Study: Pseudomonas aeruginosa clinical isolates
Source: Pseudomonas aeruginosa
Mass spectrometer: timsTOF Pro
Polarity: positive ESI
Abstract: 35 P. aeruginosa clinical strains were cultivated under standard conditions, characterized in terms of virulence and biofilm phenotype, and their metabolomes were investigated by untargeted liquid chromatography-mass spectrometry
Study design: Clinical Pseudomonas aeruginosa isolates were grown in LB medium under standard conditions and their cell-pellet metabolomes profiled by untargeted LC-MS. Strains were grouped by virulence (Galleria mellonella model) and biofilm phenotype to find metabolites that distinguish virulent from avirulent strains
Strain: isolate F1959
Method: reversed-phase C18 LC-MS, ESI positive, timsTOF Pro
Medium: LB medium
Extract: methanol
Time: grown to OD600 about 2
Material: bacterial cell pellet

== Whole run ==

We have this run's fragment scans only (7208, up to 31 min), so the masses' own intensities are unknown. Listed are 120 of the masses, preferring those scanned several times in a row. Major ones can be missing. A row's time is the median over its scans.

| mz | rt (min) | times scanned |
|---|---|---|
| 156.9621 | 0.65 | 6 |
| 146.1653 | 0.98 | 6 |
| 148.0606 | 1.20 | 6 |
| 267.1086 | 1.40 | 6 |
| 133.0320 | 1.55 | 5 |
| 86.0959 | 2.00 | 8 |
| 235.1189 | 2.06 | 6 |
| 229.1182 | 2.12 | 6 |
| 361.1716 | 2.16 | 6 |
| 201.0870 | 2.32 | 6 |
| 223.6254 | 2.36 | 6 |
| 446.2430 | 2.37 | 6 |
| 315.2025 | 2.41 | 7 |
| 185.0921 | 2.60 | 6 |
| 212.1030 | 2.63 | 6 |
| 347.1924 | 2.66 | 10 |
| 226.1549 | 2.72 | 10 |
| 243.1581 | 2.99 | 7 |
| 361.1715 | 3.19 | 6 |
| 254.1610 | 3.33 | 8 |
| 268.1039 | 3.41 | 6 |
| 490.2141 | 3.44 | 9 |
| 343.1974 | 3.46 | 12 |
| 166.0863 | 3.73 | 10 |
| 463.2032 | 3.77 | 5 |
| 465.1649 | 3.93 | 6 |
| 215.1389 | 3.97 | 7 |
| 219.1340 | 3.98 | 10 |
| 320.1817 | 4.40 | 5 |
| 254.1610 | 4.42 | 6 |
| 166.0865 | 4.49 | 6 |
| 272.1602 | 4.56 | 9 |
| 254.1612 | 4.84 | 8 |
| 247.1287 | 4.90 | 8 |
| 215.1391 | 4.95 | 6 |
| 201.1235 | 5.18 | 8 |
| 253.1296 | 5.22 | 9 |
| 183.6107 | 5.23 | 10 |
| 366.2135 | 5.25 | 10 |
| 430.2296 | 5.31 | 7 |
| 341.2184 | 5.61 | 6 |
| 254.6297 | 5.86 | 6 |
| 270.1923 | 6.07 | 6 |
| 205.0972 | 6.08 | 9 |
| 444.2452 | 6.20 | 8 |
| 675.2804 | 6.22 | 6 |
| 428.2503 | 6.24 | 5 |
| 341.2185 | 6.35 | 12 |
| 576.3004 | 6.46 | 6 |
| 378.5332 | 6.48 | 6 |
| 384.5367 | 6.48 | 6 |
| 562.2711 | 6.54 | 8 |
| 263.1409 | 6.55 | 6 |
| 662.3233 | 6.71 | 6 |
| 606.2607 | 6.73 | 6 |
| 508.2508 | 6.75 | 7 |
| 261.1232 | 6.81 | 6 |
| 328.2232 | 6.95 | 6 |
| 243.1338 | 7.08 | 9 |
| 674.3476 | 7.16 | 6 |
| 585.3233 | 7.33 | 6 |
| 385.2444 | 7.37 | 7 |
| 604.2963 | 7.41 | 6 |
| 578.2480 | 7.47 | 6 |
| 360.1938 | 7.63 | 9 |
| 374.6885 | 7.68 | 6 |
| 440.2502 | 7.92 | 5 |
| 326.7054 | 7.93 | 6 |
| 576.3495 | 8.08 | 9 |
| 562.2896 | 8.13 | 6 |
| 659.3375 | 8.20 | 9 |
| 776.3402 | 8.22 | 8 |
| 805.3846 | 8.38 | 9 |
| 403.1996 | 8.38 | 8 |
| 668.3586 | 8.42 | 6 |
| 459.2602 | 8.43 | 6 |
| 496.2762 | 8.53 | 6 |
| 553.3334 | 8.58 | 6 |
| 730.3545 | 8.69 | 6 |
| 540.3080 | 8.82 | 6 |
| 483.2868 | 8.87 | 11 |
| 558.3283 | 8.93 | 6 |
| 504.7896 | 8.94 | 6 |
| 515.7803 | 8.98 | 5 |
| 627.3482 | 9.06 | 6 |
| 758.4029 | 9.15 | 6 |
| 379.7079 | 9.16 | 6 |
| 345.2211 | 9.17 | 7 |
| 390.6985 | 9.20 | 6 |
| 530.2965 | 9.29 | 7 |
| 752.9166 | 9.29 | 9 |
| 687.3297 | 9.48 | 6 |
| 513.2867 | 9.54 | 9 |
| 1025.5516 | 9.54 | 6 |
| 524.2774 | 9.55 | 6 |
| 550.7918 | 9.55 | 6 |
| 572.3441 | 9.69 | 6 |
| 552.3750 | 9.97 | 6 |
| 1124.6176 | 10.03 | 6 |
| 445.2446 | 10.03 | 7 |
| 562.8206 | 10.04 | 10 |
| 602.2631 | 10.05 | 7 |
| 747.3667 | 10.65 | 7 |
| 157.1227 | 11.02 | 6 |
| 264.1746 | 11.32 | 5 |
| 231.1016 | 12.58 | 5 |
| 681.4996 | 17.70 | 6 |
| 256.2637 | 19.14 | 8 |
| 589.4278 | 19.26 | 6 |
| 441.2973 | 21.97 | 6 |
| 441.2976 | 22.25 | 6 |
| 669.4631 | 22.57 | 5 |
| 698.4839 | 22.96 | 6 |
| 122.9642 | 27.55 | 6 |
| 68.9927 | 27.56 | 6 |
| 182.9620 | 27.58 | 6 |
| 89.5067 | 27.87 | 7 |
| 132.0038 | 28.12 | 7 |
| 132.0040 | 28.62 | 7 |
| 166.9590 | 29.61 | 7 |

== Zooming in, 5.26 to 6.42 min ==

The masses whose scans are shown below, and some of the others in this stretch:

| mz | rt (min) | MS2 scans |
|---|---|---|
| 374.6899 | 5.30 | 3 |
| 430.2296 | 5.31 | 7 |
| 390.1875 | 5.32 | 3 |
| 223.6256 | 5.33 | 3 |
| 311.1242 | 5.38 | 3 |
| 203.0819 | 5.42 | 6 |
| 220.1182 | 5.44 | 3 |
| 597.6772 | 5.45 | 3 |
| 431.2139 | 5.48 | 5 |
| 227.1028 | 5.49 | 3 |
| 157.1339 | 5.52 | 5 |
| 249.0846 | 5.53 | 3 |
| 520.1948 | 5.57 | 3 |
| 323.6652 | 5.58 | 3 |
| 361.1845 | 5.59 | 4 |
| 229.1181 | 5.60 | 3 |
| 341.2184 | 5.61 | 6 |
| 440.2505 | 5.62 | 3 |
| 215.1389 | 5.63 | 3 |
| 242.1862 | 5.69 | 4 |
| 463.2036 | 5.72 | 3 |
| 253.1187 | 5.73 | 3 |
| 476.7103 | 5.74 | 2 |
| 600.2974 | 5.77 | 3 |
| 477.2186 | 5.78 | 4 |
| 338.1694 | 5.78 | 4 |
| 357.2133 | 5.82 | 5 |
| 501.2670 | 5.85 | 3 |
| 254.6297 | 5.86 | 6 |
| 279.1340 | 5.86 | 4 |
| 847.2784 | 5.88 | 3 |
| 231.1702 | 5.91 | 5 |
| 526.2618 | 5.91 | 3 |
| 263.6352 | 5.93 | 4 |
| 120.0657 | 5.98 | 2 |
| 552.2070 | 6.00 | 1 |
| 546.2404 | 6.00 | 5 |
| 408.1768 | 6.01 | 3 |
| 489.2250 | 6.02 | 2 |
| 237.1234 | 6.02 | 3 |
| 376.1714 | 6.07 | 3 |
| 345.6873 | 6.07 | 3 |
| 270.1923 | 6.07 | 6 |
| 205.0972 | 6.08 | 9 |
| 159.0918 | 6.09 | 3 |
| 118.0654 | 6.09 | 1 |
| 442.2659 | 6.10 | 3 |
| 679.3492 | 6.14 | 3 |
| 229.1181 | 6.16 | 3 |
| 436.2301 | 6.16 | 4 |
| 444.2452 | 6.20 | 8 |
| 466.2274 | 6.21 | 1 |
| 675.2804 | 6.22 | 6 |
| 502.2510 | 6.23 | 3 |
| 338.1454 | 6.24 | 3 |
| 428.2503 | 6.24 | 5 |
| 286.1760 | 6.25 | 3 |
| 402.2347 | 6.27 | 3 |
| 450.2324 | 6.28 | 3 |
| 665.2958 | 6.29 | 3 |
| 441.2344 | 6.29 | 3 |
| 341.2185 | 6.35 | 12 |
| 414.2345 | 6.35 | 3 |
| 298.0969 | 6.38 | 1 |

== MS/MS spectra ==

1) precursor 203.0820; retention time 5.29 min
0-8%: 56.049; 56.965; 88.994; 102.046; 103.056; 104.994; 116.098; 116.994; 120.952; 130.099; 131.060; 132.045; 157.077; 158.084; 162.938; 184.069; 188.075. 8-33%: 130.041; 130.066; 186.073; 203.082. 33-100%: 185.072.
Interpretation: Composition C11H11N2O2+; not identified further.

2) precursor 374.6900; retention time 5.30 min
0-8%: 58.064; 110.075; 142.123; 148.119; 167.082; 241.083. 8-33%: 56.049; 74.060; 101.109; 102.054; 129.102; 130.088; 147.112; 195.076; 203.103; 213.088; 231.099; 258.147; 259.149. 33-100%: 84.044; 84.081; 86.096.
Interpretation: Small ions: 167.082 C8H11N2O2+, 142.123 C8H16NO+, 129.102 C6H13N2O+, 102.054 C4H8NO2+, 86.096 C5H12N+, 84.081 C5H10N+, 84.044 C4H6NO+, 74.060 C3H8NO+, 56.049 C3H6N+. Often a marker: 86.096 (leucine or isoleucine immonium), 84.081 (lysine or pipecolate immonium), 84.044 (glutamate or glutamine fragment); isomers are possible.

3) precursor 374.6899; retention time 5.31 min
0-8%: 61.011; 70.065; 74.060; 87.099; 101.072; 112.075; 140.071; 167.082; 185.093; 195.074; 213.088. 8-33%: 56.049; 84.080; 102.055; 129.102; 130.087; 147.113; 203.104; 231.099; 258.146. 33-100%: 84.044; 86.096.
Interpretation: Small ions: 147.113 C6H15N2O2+, 130.087 C6H12NO2+, 129.102 C6H13N2O+, 102.055 C4H8NO2+, 86.096 C5H12N+, 84.080 C5H10N+, 84.044 C4H6NO+, 74.060 C3H8NO+, 70.065 C4H8N+, 56.049 C3H6N+. Often a marker: 86.096 (leucine or isoleucine immonium), 84.080 (lysine or pipecolate immonium), 84.044 (glutamate or glutamine fragment); isomers are possible.

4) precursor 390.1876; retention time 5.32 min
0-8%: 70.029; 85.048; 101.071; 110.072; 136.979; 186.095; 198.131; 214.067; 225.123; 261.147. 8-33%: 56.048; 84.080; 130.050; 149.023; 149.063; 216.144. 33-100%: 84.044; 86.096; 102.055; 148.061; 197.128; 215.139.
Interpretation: Tentatively Glu-Leu-Glu, CC(C)CC(NC(=O)C(N)CCC(=O)O)C(=O)NC(CCC(=O)O)C(=O)O or a related isomer (C16H27N3O8, [M+H]+). (p = 0.61). Likely class: Polypeptides.
Peaks: 70.029 C3H4NO+; 84.044 C4H6NO+; 84.080 C5H10N+; 86.096 C5H12N+; 101.071 C4H9N2O+; 102.055 C4H8NO2+; 110.072 C5H8N3+; 130.050 C5H8NO3+; 148.061 C5H10NO4+; 149.023 C8H5O3+; 197.128 C10H17N2O2+ loss of C6H11NO6; 214.067 C4H12N3O7+ loss of C12H16O; 215.139 C10H19N2O3+ loss of C6H9NO5; 225.123 C11H17N2O3+ loss of C5H11NO5

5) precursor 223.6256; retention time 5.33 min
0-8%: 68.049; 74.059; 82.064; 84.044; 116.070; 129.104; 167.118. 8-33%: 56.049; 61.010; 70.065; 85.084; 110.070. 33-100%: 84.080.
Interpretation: No annotation.

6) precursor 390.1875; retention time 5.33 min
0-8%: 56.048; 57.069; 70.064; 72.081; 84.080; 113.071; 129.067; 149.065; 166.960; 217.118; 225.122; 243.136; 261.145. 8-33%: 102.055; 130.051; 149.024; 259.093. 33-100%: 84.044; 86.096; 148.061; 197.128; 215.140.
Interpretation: Tentatively Glu-Leu-Glu, CC(C)CC(NC(=O)C(N)CCC(=O)O)C(=O)NC(CCC(=O)O)C(=O)O or a related isomer (C16H27N3O8, [M+H]+). (p = 0.61). Likely class: Polypeptides.
Peaks: 70.064 C4H8N+; 72.081 C4H10N+; 84.044 C4H6NO+; 84.080 C5H10N+; 86.096 C5H12N+; 102.055 C4H8NO2+; 113.071 C5H9N2O+; 129.067 C5H9N2O2+; 148.061 C5H10NO4+; 149.024 C8H5O3+; 197.128 C10H17N2O2+ loss of C6H11NO6; 215.140 C10H19N2O3+ loss of C6H9NO5; 259.093 C10H15N2O6+ loss of C6H13NO2; 261.145 C11H21N2O5+ loss of C5H7NO3

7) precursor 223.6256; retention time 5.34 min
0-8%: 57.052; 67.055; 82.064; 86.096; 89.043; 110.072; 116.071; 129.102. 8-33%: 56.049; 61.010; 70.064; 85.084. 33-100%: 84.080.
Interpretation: No confident match or formula.

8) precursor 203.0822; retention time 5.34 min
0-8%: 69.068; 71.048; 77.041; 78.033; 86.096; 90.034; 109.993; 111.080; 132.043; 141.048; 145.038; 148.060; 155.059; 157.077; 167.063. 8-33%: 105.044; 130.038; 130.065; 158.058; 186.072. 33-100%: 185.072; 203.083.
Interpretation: [M+H]+ of C11H10N2O2; best candidate, uncertain: Vasicinone, O=c1c2ccccc2nc2n1CCC2O. A better scan would help confirm this. (p = 0.56).
Structure candidates for C11H10N2O2 [M+H]+, most likely first: Vasicinone, O=c1c2ccccc2nc2n1CCC2O: 56%; not listed: 44%
Peaks: 78.033 C5H4N+ loss of C6H7NO2; 90.034 C6H4N+ loss of C5H7NO2; 105.044 C6H5N2+ loss of C5H6O2; 130.065 C9H8N+ loss of C2H3NO2; 157.077 C10H9N2+ loss of CH2O2; 185.072 C11H9N2O+ loss of H2O; 203.083 C11H11N2O2+ precursor

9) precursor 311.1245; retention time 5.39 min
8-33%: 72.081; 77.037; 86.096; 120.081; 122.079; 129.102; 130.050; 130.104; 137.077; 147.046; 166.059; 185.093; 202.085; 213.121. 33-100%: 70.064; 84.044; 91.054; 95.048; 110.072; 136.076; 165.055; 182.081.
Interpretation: Likely Glutamyltyrosine, NC(CCC(=O)NC(Cc1ccc(O)cc1)C(=O)O)C(=O)O or a close isomer (C14H18N2O6, [M+H]+). (p = 0.75). Likely class: Carboxylic acids and derivatives.
Structure candidates for C14H18N2O6 [M+H]+, most likely first: Glutamyltyrosine, NC(CCC(=O)NC(Cc1ccc(O)cc1)C(=O)O)C(=O)O: 41%; alpha-Glutamyl-Tyrosine, NC(CCC(=O)O)C(=O)NC(Cc1ccc(O)cc1)C(=O)O: 23%; tyrosylglutamic acid, NC(Cc1ccc(O)cc1)C(=O)NC(CCC(=O)O)C(=O)O: 5%; not listed: 31%
Peaks: 70.064 C4H8N+; 72.081 C4H10N+; 84.044 C4H6NO+; 86.096 C5H12N+; 91.054 C7H7+; 95.048 C6H7O+; 120.081 C8H10N+ loss of C6H9NO6; 129.102 C6H13N2O+ loss of C8H6O5; 130.050 C5H8NO3+ loss of C9H11NO3; 136.076 C8H10NO+ loss of C6H9NO5; 165.055 C9H9O3+ loss of C5H10N2O3; 182.081 C9H12NO3+ loss of C5H7NO3

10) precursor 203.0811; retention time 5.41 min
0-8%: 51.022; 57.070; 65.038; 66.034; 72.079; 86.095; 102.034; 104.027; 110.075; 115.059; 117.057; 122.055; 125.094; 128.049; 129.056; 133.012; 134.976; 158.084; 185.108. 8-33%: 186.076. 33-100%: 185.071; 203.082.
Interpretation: [M+H]+ of C11H10N2O2; best candidate, uncertain: Vasicinone, O=c1c2ccccc2nc2n1CCC2O. (p = 0.61).
Structure candidates for C11H10N2O2 [M+H]+, most likely first: Vasicinone, O=c1c2ccccc2nc2n1CCC2O: 61%; not listed: 39%
Peaks: 185.071 C11H9N2O+ loss of H2O; 203.082 C11H11N2O2+ precursor

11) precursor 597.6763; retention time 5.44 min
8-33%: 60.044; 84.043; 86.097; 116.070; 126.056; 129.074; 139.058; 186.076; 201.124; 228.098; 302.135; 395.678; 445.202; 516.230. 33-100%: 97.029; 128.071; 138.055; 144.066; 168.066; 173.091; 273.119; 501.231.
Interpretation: Small ions: 173.091 C7H13N2O3+, 168.066 C8H10NO3+, 144.066 C6H10NO3+, 138.055 C7H8NO2+, 128.071 C6H10NO2+, 116.070 C5H10NO2+, 97.029 C5H5O2+, 86.097 C5H12N+, 60.044 C2H6NO+. Often a marker: 86.097 (leucine or isoleucine immonium); isomers are possible.

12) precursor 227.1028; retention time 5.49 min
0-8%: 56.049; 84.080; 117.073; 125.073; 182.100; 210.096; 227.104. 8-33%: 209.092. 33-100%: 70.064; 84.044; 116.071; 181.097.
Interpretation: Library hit: PyroGlu-Pro; C10H14N2O4; [M+H]+; O=C1CCC(C(=O)N2CCCC2C(=O)O)N1. Belongs to Organic acids and derivatives > Carboxylic acids and derivatives.
Peaks: 56.049 C3H6N+ loss of C7H9NO4; 70.064 C4H8N+ pyrrolinium (proline/pyrrolidine immonium); 84.044 C4H6NO+ (piece *C1CCC(=O)N1); 84.080 C5H10N+ loss of C5H5NO4; 116.071 C5H10NO2+ loss of C5H5NO2; 181.097 C9H13N2O2+ loss of CH2O2; 209.092 C10H13N2O3+ loss of H2O; 227.104 C10H15N2O4+ precursor

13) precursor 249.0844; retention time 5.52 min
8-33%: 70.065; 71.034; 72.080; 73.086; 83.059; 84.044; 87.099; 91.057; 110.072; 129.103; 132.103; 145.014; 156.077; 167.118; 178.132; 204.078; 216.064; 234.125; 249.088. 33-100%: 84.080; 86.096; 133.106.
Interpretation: Elutes with scan 12, and the two masses fit one molecule, C10H14N2O4, as [M+H]+ there and [M+Na]+ here. Going by this scan only: Tentatively Cyclo(Pro-Glu), O=C(O)CCC1NC(=O)C2CCCN2C1=O or a related isomer (C10H14N2O4, [M+Na]+). (p = 0.58). Likely class: Carboxylic acids and derivatives. This ion alone may not settle the call.
Peaks: 70.065 C4H8N+ loss of C6H6NNaO4; 72.080 C4H10N+ loss of C6H4NNaO4; 83.059 C2H8N2Na+ loss of C8H6O4; 84.044 C4H6NO+ loss of C6H8NNaO3; 86.096 C5H12N+ loss of C5H2NNaO4; 129.103 C6H13N2O+ loss of C4HNaO3

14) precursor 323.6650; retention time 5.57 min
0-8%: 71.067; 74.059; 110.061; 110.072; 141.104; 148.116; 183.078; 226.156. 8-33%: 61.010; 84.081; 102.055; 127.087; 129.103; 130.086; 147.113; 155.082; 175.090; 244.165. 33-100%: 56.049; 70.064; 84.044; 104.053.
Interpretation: Small ions: 102.055 C4H8NO2+, 84.081 C5H10N+, 84.044 C4H6NO+, 70.064 C4H8N+, 56.049 C3H6N+. Often a marker: 84.081 (lysine or pipecolate immonium), 84.044 (glutamate or glutamine fragment), 70.064 (proline immonium); isomers are possible.

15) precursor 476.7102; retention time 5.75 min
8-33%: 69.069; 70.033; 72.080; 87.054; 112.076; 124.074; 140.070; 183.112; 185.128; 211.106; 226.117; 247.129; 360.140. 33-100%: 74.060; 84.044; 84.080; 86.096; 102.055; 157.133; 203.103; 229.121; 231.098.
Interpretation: Small ions: 112.076 C6H10NO+, 102.055 C4H8NO2+, 86.096 C5H12N+, 84.080 C5H10N+, 74.060 C3H8NO+, 69.069 C5H9+. Often a marker: 86.096 (leucine or isoleucine immonium), 84.080 (lysine or pipecolate immonium); isomers are possible.

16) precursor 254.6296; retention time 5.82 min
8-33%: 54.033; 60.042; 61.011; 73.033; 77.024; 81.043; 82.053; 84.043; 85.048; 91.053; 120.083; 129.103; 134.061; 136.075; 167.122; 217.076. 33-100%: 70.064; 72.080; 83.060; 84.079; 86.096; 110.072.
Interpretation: Small ions: 54.033 C3H4N+.

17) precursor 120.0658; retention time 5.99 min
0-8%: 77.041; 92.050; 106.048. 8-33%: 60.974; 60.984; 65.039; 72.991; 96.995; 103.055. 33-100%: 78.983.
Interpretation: Ion formula probably C4H10NO3+. Some main peaks are unassigned, so the spectrum may be mixed.

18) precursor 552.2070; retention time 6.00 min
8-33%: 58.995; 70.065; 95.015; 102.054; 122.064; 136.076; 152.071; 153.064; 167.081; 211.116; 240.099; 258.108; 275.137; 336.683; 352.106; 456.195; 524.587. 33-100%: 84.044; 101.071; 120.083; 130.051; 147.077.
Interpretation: Small ions: 152.071 C8H10NO2+, 136.076 C8H10NO+, 130.051 C5H8NO3+, 102.054 C4H8NO2+, 101.071 C4H9N2O+, 84.044 C4H6NO+, 70.065 C4H8N+. Often a marker: 136.076 (tyrosine immonium), 84.044 (glutamate or glutamine fragment), 70.065 (proline immonium); isomers are possible.

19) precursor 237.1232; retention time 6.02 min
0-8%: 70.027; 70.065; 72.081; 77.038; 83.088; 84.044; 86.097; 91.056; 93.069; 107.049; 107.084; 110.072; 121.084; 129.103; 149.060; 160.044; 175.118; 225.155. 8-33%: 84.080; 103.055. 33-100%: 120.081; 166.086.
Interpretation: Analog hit: Glycyl-L-phenylalanine | NCC(=O)NC(Cc1ccccc1)C(=O)O | [M+H]+ | delta +14.0157 | +CH2. Formula C12H16N2O3, [M+H]+. The scaffold is a hypothesis.
Peaks: 70.065 C4H8N+ loss of C8H9NO3; 72.081 C4H10N+ loss of C8H7NO3; 84.080 C5H10N+ loss of C7H7NO3; 86.097 C5H12N+ loss of C7H5NO3; 93.069 C7H9+ loss of C5H8N2O3; 103.055 C8H7+ loss of C4H10N2O3; 107.049 C7H7O+ loss of C5H10N2O2; 120.081 C8H10N+ loss of C4H7NO3; 129.103 C6H13N2O+ loss of C6H4O2; 149.060 C9H9O2+ loss of C3H8N2O; 166.086 C9H12NO2+ loss of C3H5NO

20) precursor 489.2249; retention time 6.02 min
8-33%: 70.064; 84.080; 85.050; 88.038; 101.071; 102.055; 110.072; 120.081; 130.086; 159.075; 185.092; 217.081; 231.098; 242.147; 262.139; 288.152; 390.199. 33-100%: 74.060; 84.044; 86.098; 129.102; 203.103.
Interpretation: Small ions: 120.081 C8H10N+, 102.055 C4H8NO2+, 101.071 C4H9N2O+, 84.044 C4H6NO+, 74.060 C3H8NO+. Often a marker: 120.081 (phenylalanine immonium), 84.044 (glutamate or glutamine fragment); isomers are possible.

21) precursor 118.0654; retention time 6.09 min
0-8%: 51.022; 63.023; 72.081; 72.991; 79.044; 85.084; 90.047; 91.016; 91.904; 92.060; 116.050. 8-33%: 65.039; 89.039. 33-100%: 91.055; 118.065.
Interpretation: Composition C8H8N+; not identified further. Possibly formed in the source. (p = 1.00).
Peaks: 51.022 C4H3+ loss of C4H5N; 63.023 C5H3+ loss of C3H5N; 65.039 C5H5+ loss of C3H3N; 89.039 C7H5+ loss of CH3N; 91.055 C7H7+ loss of HCN; 118.065 C8H8N+ precursor

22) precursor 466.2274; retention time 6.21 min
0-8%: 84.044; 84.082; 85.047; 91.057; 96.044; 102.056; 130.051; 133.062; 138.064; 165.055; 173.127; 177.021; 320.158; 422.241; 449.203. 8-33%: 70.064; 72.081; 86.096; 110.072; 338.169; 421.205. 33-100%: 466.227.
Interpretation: Ion C19H33N5NaO7+, likely [M+Na]+ of C19H33N5O7; structure open. This ion alone may not settle the call. (p = 0.86).
Peaks: 70.064 C4H8N+; 72.081 C4H10N+; 84.044 C4H6NO+; 84.082 C5H10N+; 86.096 C5H12N+; 96.044 C5H6NO+; 102.056 C4H8NO2+; 110.072 C5H8N3+; 138.064 C4H9N3NaO+; 165.055 C9H9O3+; 421.205 C18H30N4NaO6+ loss of CH3NO; 449.203 C19H30N4NaO7+ loss of NH3; 466.227 C19H33N5NaO7+ precursor

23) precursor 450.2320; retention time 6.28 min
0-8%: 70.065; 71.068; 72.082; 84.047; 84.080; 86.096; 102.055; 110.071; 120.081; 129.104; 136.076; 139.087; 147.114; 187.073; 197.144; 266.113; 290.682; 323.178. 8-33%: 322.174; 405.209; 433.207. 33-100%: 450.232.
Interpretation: Ion formula probably C19H33N5NaO6+. (p = 0.81).
Peaks: 70.065 C4H8N+; 72.082 C4H10N+; 84.080 C5H10N+; 86.096 C5H12N+; 102.055 C4H8NO2+; 110.071 C5H8N3+; 120.081 C8H10N+; 136.076 C8H10NO+; 139.087 C7H11N2O+; 187.073 C10H12NaO2+; 266.113 C12H16N3O4+ loss of C7H17N2NaO2; 405.209 C18H30N4NaO5+ loss of CH3NO; 433.207 C19H30N4NaO6+ loss of NH3; 450.232 C19H33N5NaO6+ precursor

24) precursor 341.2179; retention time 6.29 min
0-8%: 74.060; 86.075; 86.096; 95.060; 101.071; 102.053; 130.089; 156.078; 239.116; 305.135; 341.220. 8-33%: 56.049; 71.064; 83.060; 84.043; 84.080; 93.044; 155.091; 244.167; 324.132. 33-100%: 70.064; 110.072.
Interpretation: Ion C16H29N4O4+, likely [M+H]+ of C16H28N4O4; structure open. (p = 0.93).
Peaks: 56.049 C3H6N+; 70.064 C4H8N+; 74.060 C3H8NO+; 83.060 C4H7N2+; 84.080 C5H10N+; 86.096 C5H12N+; 93.044 C5H5N2+; 95.060 C5H7N2+; 101.071 C4H9N2O+; 110.072 C5H8N3+; 341.220 C16H29N4O4+ precursor

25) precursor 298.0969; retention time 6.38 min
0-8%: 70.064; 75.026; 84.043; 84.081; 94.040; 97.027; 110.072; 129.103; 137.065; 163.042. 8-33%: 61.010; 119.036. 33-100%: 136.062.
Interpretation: Tentative: 5'-methylthioadenosine (C11H15N5O3S, [M+H]+), CSCC1OC(n2cnc3c(N)ncnc32)C(O)C1O, or a close isomer.
Peaks: 61.010 C2H5S+; 75.026 C3H7S+; 94.040 C4H4N3+; 119.036 C5H3N4+ loss of C6H13NO3S; 136.062 C5H6N5+ loss of C6H10O3S

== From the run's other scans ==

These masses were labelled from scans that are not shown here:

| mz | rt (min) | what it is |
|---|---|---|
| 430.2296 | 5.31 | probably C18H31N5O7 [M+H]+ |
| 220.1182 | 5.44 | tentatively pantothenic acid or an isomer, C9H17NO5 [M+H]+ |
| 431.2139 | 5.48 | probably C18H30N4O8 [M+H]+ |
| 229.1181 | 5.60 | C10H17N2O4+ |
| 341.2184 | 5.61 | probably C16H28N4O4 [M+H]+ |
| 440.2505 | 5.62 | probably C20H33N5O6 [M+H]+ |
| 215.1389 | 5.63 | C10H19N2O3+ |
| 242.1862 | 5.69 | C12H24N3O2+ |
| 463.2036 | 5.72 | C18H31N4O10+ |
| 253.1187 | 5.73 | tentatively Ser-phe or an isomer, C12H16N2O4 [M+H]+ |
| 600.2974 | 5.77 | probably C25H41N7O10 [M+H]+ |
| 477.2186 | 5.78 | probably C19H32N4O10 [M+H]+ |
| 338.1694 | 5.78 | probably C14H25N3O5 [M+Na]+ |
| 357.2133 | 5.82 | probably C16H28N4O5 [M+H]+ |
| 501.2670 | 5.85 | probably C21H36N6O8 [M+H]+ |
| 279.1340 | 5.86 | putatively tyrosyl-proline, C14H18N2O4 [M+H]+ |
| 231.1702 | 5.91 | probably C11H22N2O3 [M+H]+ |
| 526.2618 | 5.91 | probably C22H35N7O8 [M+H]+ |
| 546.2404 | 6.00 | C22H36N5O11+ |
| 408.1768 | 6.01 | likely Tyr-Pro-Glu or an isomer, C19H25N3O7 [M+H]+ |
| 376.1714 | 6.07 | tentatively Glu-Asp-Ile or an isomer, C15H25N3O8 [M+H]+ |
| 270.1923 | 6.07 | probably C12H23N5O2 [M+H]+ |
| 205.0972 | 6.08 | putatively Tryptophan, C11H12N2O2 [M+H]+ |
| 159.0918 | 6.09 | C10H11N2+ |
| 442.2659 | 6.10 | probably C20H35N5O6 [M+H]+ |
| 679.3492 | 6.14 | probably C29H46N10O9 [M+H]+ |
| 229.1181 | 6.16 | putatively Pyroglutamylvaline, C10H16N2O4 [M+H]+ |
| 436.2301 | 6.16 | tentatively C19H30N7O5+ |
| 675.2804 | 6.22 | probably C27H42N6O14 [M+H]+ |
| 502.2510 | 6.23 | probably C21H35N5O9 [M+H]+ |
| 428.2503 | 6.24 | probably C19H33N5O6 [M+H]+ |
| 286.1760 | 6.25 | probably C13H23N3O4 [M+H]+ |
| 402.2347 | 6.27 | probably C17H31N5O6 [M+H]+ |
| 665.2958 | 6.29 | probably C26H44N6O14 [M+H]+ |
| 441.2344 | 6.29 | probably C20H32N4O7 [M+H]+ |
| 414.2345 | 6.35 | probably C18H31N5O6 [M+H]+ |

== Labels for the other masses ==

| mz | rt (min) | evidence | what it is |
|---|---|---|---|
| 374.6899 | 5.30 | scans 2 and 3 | unknown |
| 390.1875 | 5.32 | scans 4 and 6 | tentatively Glu-Leu-Glu or an isomer, C16H27N3O8 [M+H]+ |
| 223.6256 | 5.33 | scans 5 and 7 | unknown |
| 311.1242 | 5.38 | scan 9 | likely Glutamyltyrosine or an isomer, C14H18N2O6 [M+H]+ |
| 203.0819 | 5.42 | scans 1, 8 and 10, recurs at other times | tentatively Vasicinone, C11H10N2O2 [M+H]+ (perhaps background, or a peak's tail) |
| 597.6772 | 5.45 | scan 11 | unknown |
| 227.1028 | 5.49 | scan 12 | putatively PyroGlu-Pro, C10H14N2O4 [M+H]+ |
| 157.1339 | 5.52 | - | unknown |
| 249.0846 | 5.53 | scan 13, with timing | tentatively Cyclo(Pro-Glu) or an isomer, C10H14N2O4 [M+Na]+, though it may just be [M+Na]+ of the molecule that gives 227.1028 (putatively PyroGlu-Pro) |
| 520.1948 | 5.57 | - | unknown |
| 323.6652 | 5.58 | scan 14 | unknown |
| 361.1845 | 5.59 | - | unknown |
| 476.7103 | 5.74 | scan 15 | unknown |
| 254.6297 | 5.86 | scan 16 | unknown |
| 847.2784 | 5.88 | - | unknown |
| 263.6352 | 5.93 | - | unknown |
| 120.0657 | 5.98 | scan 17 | tentatively C4H10NO3+ (the spectrum may be mixed) |
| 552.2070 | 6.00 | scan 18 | unknown |
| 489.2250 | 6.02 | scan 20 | unknown |
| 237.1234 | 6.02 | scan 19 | probably C12H16N2O3 [M+H]+ |
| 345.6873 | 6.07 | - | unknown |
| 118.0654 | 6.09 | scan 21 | C8H8N+ |
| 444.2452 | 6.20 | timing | probably [M+H]+ of the molecule that gives 466.2274 (C19H33N5O7) |
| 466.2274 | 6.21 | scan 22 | probably C19H33N5O7 [M+Na]+ |
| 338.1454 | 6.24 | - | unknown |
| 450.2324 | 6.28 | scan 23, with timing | probably [M+Na]+ of the molecule that gives 428.2503 (C19H33N5O6) |
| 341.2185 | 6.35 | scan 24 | probably C16H28N4O4 [M+H]+ |
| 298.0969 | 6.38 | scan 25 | tentatively 5'-methylthioadenosine or an isomer, C11H15N5O3S [M+H]+ |

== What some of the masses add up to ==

- At 6.21 min, 2 masses probably come from one molecule, C19H33N5O7: 466.2274 [M+Na]+ and 444.2452 [M+H]+.
- At 6.24 min, 2 masses probably come from one molecule, C19H33N5O6: 428.2503 [M+H]+ and 450.2324 [M+Na]+.